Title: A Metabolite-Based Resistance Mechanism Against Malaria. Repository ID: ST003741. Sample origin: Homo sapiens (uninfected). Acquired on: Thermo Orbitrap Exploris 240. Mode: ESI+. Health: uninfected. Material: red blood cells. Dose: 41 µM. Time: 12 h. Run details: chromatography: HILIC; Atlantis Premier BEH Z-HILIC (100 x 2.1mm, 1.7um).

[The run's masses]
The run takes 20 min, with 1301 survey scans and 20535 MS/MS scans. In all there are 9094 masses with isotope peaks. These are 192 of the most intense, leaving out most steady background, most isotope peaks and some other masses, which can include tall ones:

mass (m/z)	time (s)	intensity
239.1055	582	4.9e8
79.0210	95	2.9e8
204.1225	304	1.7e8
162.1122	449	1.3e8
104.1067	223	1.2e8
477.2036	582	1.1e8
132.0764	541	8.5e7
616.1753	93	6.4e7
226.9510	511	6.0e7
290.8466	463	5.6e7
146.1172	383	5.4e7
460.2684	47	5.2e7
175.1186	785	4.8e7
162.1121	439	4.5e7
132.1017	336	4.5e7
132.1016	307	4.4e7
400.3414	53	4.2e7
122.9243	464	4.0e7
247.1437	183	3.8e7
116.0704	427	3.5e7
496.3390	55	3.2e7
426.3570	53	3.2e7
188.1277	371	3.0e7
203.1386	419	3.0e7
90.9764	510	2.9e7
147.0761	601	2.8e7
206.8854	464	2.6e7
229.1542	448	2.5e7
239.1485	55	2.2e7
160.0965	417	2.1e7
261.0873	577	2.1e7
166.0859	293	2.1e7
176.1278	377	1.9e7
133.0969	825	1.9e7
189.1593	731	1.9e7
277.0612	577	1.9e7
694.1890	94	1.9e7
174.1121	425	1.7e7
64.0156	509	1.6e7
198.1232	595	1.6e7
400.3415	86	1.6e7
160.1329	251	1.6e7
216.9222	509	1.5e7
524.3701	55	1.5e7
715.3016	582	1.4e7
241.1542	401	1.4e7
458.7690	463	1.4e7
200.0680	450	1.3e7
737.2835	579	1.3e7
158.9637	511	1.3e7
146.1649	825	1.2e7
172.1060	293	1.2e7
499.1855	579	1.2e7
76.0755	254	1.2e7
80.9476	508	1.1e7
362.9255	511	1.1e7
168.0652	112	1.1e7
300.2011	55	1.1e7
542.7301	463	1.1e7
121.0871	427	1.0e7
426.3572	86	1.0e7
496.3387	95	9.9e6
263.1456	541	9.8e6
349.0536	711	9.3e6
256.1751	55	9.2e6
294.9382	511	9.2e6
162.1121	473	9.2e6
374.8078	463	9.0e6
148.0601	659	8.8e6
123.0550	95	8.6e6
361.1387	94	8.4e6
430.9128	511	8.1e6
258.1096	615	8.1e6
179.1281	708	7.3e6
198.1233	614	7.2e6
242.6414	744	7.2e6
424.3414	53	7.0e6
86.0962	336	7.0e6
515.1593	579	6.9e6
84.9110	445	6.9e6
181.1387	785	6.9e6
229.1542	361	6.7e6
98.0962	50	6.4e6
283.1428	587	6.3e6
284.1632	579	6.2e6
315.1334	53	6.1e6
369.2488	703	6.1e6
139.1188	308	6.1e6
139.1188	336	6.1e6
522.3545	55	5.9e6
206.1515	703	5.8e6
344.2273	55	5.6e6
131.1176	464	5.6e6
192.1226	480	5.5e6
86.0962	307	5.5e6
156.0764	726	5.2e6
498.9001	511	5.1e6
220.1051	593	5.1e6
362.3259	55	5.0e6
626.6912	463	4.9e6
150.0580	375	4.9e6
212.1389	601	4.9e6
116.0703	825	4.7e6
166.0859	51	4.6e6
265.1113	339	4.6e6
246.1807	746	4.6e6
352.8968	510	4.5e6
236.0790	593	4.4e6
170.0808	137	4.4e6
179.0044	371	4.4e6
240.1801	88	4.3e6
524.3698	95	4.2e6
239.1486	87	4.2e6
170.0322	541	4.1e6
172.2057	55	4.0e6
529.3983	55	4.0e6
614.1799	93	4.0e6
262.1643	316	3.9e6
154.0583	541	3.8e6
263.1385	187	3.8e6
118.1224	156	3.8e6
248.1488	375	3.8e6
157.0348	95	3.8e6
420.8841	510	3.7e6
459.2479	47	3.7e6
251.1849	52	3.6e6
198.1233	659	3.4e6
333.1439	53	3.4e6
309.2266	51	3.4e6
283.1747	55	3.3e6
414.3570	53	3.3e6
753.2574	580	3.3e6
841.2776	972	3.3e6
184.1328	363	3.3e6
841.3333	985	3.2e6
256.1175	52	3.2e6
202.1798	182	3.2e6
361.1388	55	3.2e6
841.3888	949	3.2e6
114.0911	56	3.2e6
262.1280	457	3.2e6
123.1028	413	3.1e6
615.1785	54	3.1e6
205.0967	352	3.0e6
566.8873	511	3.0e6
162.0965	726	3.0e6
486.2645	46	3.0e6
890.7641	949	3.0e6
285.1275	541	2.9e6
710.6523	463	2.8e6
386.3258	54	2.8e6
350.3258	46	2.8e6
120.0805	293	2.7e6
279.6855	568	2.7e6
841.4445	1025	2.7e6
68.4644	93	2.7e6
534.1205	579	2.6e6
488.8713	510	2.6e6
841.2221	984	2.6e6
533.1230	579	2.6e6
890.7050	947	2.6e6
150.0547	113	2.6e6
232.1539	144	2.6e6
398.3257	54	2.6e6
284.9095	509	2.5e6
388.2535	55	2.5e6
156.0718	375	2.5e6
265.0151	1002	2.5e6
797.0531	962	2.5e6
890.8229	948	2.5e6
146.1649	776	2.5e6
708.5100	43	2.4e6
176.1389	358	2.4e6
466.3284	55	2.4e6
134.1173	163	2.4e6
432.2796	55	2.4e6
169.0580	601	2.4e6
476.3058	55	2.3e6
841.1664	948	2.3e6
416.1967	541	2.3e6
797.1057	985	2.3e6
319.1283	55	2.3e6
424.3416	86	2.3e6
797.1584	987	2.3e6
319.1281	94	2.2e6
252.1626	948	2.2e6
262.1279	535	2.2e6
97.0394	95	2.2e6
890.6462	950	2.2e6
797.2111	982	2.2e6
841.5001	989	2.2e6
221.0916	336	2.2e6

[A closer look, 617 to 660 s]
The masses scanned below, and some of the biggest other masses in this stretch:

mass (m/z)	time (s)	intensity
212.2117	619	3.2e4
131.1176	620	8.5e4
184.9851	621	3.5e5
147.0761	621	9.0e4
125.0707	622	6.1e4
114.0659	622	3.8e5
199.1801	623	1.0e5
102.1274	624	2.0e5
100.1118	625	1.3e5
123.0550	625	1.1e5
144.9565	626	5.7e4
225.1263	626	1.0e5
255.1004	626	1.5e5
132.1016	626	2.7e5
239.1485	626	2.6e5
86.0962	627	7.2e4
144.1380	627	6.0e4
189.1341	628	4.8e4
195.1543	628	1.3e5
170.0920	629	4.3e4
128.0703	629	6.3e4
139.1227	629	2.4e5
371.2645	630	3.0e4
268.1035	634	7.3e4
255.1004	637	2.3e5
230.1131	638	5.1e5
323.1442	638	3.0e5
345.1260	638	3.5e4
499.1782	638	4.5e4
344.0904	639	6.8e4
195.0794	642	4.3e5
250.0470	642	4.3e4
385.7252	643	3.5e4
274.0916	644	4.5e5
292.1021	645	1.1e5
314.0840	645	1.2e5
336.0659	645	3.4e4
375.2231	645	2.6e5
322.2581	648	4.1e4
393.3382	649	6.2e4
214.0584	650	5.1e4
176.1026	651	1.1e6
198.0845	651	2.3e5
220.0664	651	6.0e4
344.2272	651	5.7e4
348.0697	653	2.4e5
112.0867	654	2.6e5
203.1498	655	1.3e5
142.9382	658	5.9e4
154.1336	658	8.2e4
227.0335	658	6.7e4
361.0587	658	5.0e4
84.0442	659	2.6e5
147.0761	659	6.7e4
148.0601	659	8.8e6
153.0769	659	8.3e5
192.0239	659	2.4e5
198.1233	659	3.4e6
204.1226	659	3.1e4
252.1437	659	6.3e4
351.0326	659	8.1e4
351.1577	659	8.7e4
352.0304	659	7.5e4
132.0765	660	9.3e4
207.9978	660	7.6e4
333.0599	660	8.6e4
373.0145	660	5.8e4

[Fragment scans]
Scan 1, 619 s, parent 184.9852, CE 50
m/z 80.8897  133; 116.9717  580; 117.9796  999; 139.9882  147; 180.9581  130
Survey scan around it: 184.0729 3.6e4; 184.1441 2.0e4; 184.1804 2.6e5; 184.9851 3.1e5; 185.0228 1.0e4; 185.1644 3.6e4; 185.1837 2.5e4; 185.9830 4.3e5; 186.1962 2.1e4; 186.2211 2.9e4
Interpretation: Reads as inorganic or metal-containing ion.

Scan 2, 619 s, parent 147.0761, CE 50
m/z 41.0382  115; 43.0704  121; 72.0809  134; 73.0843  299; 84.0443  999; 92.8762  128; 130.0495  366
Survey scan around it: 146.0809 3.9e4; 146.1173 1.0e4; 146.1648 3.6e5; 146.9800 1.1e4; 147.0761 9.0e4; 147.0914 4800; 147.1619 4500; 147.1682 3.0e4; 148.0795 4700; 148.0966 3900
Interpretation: [M+H]+ of C5H10N2O3, probably Glutamine, NC(=O)CCC(N)C(=O)O.
Chance of each structure for C5H10N2O3 [M+H]+: Glutamine, NC(=O)CCC(N)C(=O)O: 88%; none of these: 12%
Annotated peaks: 41.0382 = C3H5+ loss of C2H6N2O3; 72.0809 = C4H10N+ loss of CHNO3; 84.0443 = C4H6NO+ loss of CH5NO2; 130.0495 = C5H8NO3+ loss of NH3

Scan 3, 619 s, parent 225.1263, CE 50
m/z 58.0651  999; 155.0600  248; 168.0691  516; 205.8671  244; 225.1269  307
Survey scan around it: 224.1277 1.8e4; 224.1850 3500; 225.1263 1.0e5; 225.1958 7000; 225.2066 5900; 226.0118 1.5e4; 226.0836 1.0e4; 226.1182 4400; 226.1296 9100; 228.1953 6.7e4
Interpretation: Tentative composition C8H21N2O3S+.
Annotated peaks: 58.0651 = C3H8N+ loss of C5H13NO3S; 168.0691 = C5H14NO3S+ loss of C3H7N; 225.1269 = C8H21N2O3S+ (precursor)

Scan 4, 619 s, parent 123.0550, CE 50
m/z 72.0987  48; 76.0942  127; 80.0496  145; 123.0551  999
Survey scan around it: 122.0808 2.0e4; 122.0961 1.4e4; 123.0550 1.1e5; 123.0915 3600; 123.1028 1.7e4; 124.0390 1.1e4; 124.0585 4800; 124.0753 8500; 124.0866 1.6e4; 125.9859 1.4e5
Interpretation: C6H7N2O+; most likely C6H6N2O as [M+H]+. No structure assigned.

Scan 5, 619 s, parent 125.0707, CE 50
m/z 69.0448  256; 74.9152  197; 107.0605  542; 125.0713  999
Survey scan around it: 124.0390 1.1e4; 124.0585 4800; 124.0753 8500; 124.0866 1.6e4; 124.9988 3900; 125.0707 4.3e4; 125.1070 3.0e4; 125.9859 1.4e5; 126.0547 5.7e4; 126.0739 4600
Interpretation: C6H9N2O+; most likely C6H8N2O as [M+H]+. No structure assigned.
Chance of each structure for C6H8N2O [M+H]+: 1-(1H-pyrazol-5-yl)propan-1-one, CCC(=O)c1ccn[nH]1: 15%; 1-(1H-imidazol-2-yl)cyclopropan-1-ol, OC1(c2ncc[nH]2)CC1: 5%; none of these: 80%
Annotated peaks: 69.0448 = C3H5N2+ loss of C3H4O; 107.0605 = C6H7N2+ loss of H2O; 125.0713 = C6H9N2O+ (precursor)

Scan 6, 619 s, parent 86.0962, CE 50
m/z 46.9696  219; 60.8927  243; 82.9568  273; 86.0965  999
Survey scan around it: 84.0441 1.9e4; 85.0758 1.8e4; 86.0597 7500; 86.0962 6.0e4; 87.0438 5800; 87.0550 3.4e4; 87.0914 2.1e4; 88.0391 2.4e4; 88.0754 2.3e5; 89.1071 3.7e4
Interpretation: Tentative composition C5H12N+. Possibly formed in the source.

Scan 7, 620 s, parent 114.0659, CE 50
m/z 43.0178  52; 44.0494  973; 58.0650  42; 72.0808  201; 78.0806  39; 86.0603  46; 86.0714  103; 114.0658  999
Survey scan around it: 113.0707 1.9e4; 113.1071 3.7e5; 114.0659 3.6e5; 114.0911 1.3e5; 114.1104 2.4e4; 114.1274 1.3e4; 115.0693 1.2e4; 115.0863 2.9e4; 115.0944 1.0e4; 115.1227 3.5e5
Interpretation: [M+H]+ of C4H7N3O, probably Creatinine, CN1CC(=O)NC1=N.
Chance of each structure for C4H7N3O [M+H]+: Creatinine, CN1CC(=O)NC1=N: 87%; none of these: 13%
Annotated peaks: 43.0178 = C2H3O+ loss of C2H5N3; 44.0494 = C2H6N+ loss of C2H2N2O; 58.0650 = C3H8N+ loss of CN2O; 86.0714 = C3H8N3+ loss of CO; 114.0658 = C4H8N3O+ (precursor)

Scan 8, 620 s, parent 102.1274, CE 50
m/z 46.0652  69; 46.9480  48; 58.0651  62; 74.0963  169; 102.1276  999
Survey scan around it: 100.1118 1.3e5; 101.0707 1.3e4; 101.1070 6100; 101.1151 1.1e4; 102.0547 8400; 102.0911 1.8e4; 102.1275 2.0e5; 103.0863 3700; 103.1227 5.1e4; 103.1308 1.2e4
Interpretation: [M+H]+ of C6H15N, probably Triethylamine, CCN(CC)CC.
Chance of each structure for C6H15N [M+H]+: Triethylamine, CCN(CC)CC: 71%; none of these: 29%
Annotated peaks: 46.0652 = C2H8N+ loss of C4H8; 58.0651 = C3H8N+ loss of C3H8; 74.0963 = C4H12N+ loss of C2H4; 102.1276 = C6H16N+ (precursor)

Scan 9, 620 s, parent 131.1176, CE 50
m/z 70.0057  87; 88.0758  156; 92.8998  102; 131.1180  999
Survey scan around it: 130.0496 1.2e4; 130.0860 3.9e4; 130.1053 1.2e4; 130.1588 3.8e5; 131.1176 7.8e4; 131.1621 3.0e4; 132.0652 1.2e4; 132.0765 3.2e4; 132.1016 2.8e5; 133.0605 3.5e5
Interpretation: The ion is C6H15N2O+. Possibly formed in the source.

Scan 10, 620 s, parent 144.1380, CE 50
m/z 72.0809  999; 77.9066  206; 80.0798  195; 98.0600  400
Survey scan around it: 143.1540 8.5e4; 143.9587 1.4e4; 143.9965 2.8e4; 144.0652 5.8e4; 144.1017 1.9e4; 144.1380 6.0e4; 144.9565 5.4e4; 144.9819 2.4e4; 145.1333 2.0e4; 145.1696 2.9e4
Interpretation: C8H18NO+; most likely C8H17NO as [M+H]+. No structure assigned. The spectrum may be mixed.
Annotated peaks: 72.0809 = C4H10N+ loss of C4H8O

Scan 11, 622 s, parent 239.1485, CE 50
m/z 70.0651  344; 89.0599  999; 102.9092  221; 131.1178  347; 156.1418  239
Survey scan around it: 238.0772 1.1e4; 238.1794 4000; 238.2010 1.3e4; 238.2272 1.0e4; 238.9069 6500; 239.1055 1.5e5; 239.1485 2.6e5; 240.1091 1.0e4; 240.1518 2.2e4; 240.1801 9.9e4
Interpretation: By mass alone: 131.1178 C6H15N2O+, 89.0599 C4H9O2+, 70.0651 C4H8N+.

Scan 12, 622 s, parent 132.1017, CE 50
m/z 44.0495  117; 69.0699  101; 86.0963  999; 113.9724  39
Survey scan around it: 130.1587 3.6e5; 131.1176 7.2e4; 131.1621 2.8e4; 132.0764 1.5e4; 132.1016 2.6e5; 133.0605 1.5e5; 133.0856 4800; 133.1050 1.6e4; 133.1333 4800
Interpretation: [M+H]+ of C6H13NO2; probably Leucine, CC(C)CC(N)C(=O)O or a near isomer.
Annotated peaks: 44.0495 = C2H6N+ loss of C4H8O2; 69.0699 = C5H9+ loss of CH5NO2; 86.0963 = C5H12N+ loss of CH2O2

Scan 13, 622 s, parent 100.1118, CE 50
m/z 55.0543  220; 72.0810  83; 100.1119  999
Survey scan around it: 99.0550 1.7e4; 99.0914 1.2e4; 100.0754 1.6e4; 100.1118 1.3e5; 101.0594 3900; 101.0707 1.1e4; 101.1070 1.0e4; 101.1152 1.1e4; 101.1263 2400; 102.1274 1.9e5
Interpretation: C6H14N+; most likely C6H13N as [M+H]+. No structure assigned.
Annotated peaks: 55.0543 = C4H7+ loss of C2H7N; 72.0810 = C4H10N+ loss of C2H4; 100.1119 = C6H14N+ (precursor)

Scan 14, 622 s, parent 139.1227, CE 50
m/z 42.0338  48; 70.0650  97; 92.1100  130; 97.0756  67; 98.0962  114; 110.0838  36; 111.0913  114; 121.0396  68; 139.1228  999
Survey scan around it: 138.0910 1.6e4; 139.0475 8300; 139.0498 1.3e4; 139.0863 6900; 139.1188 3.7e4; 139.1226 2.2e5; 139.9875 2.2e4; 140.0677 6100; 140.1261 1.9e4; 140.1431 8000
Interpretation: The ion is C8H15N2+.
Annotated peaks: 42.0338 = C2H4N+ loss of C6H11N; 70.0650 = C4H8N+ loss of C4H7N; 97.0756 = C5H9N2+ loss of C3H6; 98.0962 = C6H12N+ loss of C2H3N; 111.0913 = C6H11N2+ loss of C2H4; 139.1228 = C8H15N2+ (precursor)

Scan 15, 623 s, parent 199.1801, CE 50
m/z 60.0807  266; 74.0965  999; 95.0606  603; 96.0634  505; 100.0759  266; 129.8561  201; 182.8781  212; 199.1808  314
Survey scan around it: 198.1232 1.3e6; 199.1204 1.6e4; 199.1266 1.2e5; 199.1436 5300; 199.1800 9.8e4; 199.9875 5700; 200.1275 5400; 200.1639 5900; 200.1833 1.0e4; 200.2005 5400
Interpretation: C11H23N2O+; most likely C11H22N2O as [M+H]+. No structure assigned. The spectrum may be mixed.
Annotated peaks: 60.0807 = C3H10N+ loss of C8H13NO; 74.0965 = C4H12N+ loss of C7H11NO; 95.0606 = C5H7N2+; 100.0759 = C5H10NO+ loss of C6H13N; 199.1808 = C11H23N2O+ (precursor)

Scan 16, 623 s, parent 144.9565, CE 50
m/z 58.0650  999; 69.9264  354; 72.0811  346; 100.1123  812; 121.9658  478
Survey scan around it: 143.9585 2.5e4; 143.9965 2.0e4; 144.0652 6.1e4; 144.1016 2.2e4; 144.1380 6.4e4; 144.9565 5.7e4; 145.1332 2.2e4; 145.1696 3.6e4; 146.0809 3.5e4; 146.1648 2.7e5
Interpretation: Reads as inorganic or metal-containing ion. This scan alone may not settle the call. The spectrum may be mixed.

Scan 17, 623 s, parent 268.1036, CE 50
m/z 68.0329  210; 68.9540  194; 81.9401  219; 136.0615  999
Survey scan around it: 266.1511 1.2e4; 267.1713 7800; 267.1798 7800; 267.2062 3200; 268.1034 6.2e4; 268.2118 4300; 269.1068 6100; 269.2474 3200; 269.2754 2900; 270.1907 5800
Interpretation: Tentative composition C10H14N5O4+.
Chance of each structure for C10H13N5O4 [M+H]+: 2-(hydroxymethyl)-5-(2-imino-1H-purin-9-yl)oxolane-3,4-diol, N=c1nc2c(c[nH]1)ncn2C1OC(CO)C(O)C1O: 15%; Adenosine, Nc1ncnc2c1ncn2C1OC(CO)C(O)C1O: 5%; 2-(6-aminopurin-9-yl)oxane-3,4,5-triol, Nc1ncnc2c1ncn2C1OCC(O)C(O)C1O: 3%; none of these: 77%
Annotated peaks: 136.0615 = C5H6N5+ loss of C5H8O4

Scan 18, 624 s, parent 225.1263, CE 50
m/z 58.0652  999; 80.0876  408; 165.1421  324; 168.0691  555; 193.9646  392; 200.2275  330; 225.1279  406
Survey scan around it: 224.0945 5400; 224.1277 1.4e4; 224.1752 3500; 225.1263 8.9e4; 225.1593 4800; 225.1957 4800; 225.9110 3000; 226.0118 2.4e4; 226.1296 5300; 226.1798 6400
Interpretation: The ion is C8H21N2O3S+. This scan alone may not settle the call.
Annotated peaks: 58.0652 = C3H8N+ loss of C5H13NO3S; 168.0691 = C5H14NO3S+ loss of C3H7N; 225.1279 = C8H21N2O3S+ (precursor)

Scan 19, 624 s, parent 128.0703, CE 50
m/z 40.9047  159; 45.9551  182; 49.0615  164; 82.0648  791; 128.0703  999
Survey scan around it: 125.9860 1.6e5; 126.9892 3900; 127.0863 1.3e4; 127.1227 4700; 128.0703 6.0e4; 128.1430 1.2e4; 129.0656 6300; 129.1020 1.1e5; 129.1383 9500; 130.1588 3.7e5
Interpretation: C6H10NO2+; most likely C6H9NO2 as [M+H]+. No structure assigned.
Chance of each structure for C6H9NO2 [M+H]+: 2,3,4,5-tetrahydropyridine-2-carboxylic acid, O=C(O)C1CCCC=N1: 10%; 4-Methylene-proline, C=C1CNC(C(=O)O)C1: 4%; none of these: 86%
Annotated peaks: 82.0648 = C5H8N+ loss of CH2O2; 128.0703 = C6H10NO2+ (precursor)

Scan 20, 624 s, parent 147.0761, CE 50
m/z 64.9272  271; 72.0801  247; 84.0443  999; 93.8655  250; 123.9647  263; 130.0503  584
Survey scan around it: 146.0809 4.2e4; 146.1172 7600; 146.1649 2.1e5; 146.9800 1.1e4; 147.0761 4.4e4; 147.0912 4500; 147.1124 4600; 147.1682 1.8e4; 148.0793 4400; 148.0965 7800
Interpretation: [M+H]+ of C5H10N2O3, probably Glutamine, NC(=O)CCC(N)C(=O)O. Likely class: Carboxylic acids and derivatives. The spectrum may be mixed.
Chance of each structure for C5H10N2O3 [M+H]+: Glutamine, NC(=O)CCC(N)C(=O)O: 88%; none of these: 12%
Annotated peaks: 72.0801 = C4H10N+ loss of CHNO3; 84.0443 = C4H6NO+ loss of CH5NO2; 130.0503 = C5H8NO3+ loss of NH3

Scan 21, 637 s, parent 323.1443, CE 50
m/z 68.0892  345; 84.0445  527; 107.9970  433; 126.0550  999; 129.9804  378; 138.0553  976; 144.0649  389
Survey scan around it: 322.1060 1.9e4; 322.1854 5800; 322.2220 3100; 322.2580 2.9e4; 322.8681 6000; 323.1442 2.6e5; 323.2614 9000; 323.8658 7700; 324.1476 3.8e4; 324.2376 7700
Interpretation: The ion is C12H23N2O8+.
Annotated peaks: 84.0445 = C4H6NO+; 126.0550 = C6H8NO2+ loss of C6H15NO6; 138.0553 = C7H8NO2+; 144.0649 = C6H10NO3+ loss of C6H13NO5

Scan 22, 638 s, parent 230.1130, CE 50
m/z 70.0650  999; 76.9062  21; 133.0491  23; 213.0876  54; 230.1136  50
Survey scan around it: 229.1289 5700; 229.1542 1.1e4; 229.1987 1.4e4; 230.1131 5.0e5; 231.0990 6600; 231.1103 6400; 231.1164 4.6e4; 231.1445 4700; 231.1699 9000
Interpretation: The ion is C9H16N3O4+.
Chance of each structure for C9H15N3O4 [M+H]+: Pro-Gly-Gly, O=C(O)CNC(=O)CNC(=O)C1CCCN1: 28%; none of these: 72%
Annotated peaks: 70.0650 = C4H8N+ loss of C5H8N2O4; 213.0876 = C9H13N2O4+ loss of NH3; 230.1136 = C9H16N3O4+ (precursor)

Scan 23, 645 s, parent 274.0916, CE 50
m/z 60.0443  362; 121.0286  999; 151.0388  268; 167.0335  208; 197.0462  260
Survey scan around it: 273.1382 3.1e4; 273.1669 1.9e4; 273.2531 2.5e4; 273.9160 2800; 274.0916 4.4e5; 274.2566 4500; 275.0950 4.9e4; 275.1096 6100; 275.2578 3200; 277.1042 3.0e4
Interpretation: The ion is C11H16NO7+.
Annotated peaks: 60.0443 = C2H6NO+; 121.0286 = C7H5O2+ loss of C4H11NO5; 151.0388 = C8H7O3+ loss of C3H9NO4; 167.0335 = C8H7O4+ loss of C3H9NO3

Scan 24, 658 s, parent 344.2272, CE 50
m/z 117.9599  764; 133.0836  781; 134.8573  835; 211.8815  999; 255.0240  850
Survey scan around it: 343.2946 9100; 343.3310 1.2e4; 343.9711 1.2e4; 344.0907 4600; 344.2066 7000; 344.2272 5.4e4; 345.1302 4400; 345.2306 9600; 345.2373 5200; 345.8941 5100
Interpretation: Tentative composition C14H34NO8+. This scan alone may not settle the call. Much of the strong signal is not assigned to this ion.

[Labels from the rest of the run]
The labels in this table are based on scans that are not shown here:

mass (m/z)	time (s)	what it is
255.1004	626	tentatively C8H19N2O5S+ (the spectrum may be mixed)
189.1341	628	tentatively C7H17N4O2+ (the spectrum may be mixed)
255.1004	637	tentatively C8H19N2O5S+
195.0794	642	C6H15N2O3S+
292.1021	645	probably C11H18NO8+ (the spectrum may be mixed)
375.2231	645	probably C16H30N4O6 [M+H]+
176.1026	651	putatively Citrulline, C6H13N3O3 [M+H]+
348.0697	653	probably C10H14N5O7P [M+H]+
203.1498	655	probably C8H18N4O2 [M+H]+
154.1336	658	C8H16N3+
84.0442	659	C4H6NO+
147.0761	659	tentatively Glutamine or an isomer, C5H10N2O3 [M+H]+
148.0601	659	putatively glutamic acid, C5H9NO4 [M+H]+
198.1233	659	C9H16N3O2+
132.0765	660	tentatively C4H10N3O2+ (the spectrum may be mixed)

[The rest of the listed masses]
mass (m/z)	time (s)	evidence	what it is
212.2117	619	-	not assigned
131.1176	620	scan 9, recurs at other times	probably C6H15N2O+ (perhaps background, or a peak's tail)
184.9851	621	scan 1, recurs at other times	probably an inorganic or metal-containing ion (perhaps background, or a peak's tail)
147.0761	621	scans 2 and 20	likely Glutamine, C5H10N2O3 [M+H]+
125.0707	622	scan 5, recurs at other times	probably C6H8N2O [M+H]+ (perhaps background, or a peak's tail)
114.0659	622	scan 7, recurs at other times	likely Creatinine, C4H7N3O [M+H]+ (perhaps background, or a peak's tail)
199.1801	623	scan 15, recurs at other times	probably C11H22N2O [M+H]+ (the spectrum may be mixed) (perhaps background, or a peak's tail)
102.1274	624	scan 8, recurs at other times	likely Triethylamine, C6H15N [M+H]+, usually a lab contaminant (perhaps background, or a peak's tail)
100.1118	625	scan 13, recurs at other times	probably C6H13N [M+H]+ (perhaps background, or a peak's tail)
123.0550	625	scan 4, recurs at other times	probably C6H6N2O [M+H]+ (perhaps background, or a peak's tail)
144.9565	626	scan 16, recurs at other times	probably an inorganic or metal-containing ion (perhaps background, or a peak's tail)
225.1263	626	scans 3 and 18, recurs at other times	tentatively C8H21N2O3S+ (perhaps background, or a peak's tail)
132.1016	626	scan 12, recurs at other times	likely Leucine or an isomer, C6H13NO2 [M+H]+ (perhaps background, or a peak's tail)
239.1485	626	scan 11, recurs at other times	not assigned (perhaps background, or a peak's tail)
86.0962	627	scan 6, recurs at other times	tentatively C5H12N+ (perhaps background, or a peak's tail)
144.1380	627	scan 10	probably C8H17NO [M+H]+ (the spectrum may be mixed)
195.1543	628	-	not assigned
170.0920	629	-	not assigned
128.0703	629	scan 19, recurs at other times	probably C6H9NO2 [M+H]+ (perhaps background, or a peak's tail)
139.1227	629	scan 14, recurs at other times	C8H15N2+ (perhaps background, or a peak's tail)
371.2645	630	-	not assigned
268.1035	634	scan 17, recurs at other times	tentatively C10H14N5O4+ (perhaps background, or a peak's tail)
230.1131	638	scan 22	C9H16N3O4+
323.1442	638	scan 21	C12H23N2O8+
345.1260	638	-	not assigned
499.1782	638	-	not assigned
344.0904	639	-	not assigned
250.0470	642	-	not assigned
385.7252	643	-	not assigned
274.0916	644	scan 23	C11H16NO7+
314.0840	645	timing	probably [M+Na]+ of the molecule that gives 292.1021 (C11H17NO8)
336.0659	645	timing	probably [M+2Na-H]+ of the molecule that gives 292.1021 (C11H17NO8)
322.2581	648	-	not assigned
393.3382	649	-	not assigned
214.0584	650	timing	probably [M+K]+ of the molecule that gives 176.1026 (putatively Citrulline)
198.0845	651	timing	probably [M+Na]+ of the molecule that gives 176.1026 (putatively Citrulline)
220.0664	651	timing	probably [M+2Na-H]+ of the molecule that gives 176.1026 (putatively Citrulline)
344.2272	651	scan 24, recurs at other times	tentatively C14H34NO8+ (the spectrum may be mixed) (perhaps background, or a peak's tail)
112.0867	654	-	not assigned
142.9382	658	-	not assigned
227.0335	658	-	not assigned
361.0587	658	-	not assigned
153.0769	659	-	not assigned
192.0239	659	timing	probably [M+2Na-H]+ of the molecule that gives 148.0601 (putatively glutamic acid)
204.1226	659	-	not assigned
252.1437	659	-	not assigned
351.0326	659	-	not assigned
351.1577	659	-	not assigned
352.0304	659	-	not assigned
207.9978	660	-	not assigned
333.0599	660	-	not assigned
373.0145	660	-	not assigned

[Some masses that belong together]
- At 645 s, 3 masses probably come from one molecule, C11H17NO8: 292.1021 [M+H]+, 314.0840 [M+Na]+ and 336.0659 [M+2Na-H]+.
- At 651 s, 4 masses probably come from one molecule, putatively Citrulline (C6H13N3O3): 176.1026 [M+H]+, 198.0845 [M+Na]+, 214.0584 [M+K]+ and 220.0664 [M+2Na-H]+.
- At 659 s, 2 masses probably come from one molecule, putatively glutamic acid (C5H9NO4): 148.0601 [M+H]+ and 192.0239 [M+2Na-H]+.